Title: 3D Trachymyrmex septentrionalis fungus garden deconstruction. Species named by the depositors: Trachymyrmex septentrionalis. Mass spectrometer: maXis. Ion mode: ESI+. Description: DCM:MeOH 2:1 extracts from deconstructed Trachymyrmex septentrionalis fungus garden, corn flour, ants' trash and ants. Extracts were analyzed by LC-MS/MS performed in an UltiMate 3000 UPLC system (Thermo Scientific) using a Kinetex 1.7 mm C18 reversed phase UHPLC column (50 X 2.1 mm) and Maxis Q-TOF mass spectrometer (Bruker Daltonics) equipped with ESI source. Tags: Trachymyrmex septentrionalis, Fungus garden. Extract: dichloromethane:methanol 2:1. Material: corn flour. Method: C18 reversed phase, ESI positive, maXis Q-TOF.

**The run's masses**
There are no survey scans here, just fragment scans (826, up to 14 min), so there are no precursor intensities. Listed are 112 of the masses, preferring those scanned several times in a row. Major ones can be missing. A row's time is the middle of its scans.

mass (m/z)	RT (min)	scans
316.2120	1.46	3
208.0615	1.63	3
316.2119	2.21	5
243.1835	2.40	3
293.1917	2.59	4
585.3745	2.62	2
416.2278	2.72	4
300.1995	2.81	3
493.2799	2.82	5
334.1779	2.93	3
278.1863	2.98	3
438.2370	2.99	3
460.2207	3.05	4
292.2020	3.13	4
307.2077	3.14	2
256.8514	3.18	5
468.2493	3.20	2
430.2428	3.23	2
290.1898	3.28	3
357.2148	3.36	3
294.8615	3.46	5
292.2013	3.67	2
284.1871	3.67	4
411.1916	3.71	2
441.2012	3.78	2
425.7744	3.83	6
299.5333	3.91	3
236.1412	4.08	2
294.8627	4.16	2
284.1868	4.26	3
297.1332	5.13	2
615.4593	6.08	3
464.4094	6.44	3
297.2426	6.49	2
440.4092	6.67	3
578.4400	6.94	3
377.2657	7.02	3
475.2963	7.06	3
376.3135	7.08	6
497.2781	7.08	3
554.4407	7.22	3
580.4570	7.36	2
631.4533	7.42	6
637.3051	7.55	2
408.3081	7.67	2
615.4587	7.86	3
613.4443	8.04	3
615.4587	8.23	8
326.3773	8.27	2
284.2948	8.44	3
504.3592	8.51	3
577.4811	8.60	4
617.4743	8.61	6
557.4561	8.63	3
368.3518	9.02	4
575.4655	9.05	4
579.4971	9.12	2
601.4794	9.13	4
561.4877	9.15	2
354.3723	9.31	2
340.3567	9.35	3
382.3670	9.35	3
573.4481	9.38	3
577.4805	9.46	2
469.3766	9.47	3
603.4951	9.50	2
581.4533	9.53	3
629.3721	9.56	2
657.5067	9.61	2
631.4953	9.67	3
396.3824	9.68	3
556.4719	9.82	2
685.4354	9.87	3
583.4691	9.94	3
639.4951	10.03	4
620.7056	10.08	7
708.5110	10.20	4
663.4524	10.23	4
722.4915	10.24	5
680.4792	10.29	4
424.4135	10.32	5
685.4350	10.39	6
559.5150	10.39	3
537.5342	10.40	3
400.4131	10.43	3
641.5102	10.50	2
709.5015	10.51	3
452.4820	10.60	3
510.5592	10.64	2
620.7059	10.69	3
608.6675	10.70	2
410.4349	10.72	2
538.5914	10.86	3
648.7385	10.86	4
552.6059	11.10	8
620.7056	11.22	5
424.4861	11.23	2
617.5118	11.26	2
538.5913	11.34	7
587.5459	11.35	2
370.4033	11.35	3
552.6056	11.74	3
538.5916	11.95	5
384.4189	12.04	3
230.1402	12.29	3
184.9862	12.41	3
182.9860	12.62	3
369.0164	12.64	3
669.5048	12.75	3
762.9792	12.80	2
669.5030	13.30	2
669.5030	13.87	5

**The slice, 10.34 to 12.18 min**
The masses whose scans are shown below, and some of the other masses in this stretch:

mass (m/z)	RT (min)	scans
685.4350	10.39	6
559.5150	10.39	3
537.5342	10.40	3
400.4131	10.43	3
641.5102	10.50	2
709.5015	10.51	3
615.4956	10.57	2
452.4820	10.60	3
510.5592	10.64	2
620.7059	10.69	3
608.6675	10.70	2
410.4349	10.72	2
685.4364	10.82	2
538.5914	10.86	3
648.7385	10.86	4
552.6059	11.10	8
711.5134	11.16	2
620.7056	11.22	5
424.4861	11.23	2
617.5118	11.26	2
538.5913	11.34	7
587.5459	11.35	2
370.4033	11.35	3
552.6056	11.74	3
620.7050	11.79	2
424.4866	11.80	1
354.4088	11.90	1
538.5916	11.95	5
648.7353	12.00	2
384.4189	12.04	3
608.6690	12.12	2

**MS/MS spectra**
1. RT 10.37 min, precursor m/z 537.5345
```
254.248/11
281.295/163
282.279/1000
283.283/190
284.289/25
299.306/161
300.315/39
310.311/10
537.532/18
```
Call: Tentatively N-[2-(hexadecanoylamino)ethyl]hexadecanamide, CCCCCCCCCCCCCCCC(=O)NCCNC(=O)CCCCCCCCCCCCCCC or a related isomer (C34H68N2O2, [M+H]+). Class: Fatty Acyls.
Peaks: m/z 281.295 C18H37N2+; m/z 282.279 C18H36NO+; m/z 299.306 C18H39N2O+; m/z 537.532 C34H69N2O2+ (precursor)

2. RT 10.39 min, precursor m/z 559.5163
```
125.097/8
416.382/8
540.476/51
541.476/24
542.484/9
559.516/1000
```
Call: Comes out with scan 1, and the two masses fit one molecule, C34H68N2O2, as [M+H]+ there and [M+Na]+ here. That would make the ion C34H68N2NaO2+.

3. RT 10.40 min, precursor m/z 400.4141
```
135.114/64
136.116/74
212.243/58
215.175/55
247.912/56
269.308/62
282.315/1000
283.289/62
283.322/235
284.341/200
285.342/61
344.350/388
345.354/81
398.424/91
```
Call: Ion formula probably C25H54NO2+. A better scan would help confirm this.
Peaks: m/z 282.315 C19H40N+

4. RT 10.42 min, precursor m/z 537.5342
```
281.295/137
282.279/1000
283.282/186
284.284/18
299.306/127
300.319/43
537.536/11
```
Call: Tentatively N-[2-(hexadecanoylamino)ethyl]hexadecanamide, CCCCCCCCCCCCCCCC(=O)NCCNC(=O)CCCCCCCCCCCCCCC or a related isomer (C34H68N2O2, [M+H]+). Class: Fatty Acyls.
Peaks: m/z 281.295 C18H37N2+; m/z 282.279 C18H36NO+; m/z 299.306 C18H39N2O+; m/z 537.536 C34H69N2O2+ (precursor)

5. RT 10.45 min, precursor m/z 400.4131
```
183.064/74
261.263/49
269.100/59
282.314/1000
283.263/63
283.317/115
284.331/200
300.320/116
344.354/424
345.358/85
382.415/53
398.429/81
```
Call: The ion is C25H54NO2+. A better scan would help confirm this.

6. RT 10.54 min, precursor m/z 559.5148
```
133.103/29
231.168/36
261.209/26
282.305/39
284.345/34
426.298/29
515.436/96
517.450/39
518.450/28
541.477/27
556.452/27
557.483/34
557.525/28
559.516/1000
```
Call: Comes out with scan 1, and together they fit one molecule, C34H68N2O2, as [M+H]+ there and [M+Na]+ here. So this ion is probably C34H68N2NaO2+.

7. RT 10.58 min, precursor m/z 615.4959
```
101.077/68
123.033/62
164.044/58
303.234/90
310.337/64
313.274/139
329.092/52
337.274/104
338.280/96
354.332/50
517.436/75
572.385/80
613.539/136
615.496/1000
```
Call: Ion formula probably C37H68NaO5+.

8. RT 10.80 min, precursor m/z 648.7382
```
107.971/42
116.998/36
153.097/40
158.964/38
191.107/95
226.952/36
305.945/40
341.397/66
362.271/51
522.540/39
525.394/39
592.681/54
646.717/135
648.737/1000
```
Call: Ion formula probably C45H94N+. A better scan would help confirm this.

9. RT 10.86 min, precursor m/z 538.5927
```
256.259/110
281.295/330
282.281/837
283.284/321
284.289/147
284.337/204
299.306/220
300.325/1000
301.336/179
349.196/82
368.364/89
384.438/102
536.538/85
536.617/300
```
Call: The ion is C36H76NO+. A better scan would help confirm this.

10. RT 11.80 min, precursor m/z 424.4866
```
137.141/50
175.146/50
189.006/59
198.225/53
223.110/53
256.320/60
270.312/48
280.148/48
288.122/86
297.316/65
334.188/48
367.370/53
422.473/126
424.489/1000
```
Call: Ion formula probably C29H62N+.

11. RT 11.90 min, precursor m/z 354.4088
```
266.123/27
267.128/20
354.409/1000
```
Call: Ion formula probably C24H52N+. A better scan would help confirm this.

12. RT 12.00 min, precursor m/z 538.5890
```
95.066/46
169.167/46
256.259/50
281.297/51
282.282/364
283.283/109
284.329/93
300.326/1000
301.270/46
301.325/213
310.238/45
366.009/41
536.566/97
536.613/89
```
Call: The ion is C36H76NO+. A better scan would help confirm this.
Peaks: m/z 300.326 C19H42NO+

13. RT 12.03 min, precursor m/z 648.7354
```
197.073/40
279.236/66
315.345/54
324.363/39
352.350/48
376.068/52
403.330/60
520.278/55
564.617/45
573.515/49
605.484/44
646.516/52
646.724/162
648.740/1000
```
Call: Ion formula probably C45H94N+.

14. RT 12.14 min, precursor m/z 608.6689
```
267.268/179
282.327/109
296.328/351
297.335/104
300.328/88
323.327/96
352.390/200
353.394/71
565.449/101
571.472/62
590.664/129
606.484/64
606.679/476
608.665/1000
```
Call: Precursor loses H2O to 590.664. Formula: undetermined. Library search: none.

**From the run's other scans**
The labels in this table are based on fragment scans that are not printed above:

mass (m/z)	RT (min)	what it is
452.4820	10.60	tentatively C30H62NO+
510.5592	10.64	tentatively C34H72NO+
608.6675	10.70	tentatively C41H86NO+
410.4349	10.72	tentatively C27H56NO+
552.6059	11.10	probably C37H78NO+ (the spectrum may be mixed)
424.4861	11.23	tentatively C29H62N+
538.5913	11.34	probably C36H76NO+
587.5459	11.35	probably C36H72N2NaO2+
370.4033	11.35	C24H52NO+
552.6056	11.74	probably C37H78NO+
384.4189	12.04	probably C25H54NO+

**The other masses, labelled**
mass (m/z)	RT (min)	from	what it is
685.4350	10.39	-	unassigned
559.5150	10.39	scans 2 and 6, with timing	probably [M+Na]+ of the molecule that gives 537.5342 (tentatively N-[2-(hexadecanoylamino)ethyl]hexadecanamide or an isomer), usually a lab contaminant
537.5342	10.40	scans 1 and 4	tentatively N-[2-(hexadecanoylamino)ethyl]hexadecanamide or an isomer, C34H68N2O2 [M+H]+, usually a lab contaminant
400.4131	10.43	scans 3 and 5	tentatively C25H54NO2+
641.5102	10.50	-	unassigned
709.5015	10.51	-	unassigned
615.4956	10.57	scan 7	tentatively C37H68NaO5+
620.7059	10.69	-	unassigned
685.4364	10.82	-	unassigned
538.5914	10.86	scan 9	probably C36H76NO+
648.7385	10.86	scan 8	tentatively C45H94N+
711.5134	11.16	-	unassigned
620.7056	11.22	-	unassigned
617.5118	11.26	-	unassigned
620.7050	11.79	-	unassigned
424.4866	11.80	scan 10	tentatively C29H62N+
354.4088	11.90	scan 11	tentatively C24H52N+
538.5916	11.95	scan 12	probably C36H76NO+
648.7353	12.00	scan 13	tentatively C45H94N+
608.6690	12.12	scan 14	unassigned

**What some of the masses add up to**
- At 10.40 min, 2 masses probably come from one molecule, tentatively N-[2-(hexadecanoylamino)ethyl]hexadecanamide or an isomer (C34H68N2O2), usually a lab contaminant: 537.5342 [M+H]+ and 559.5150 [M+Na]+.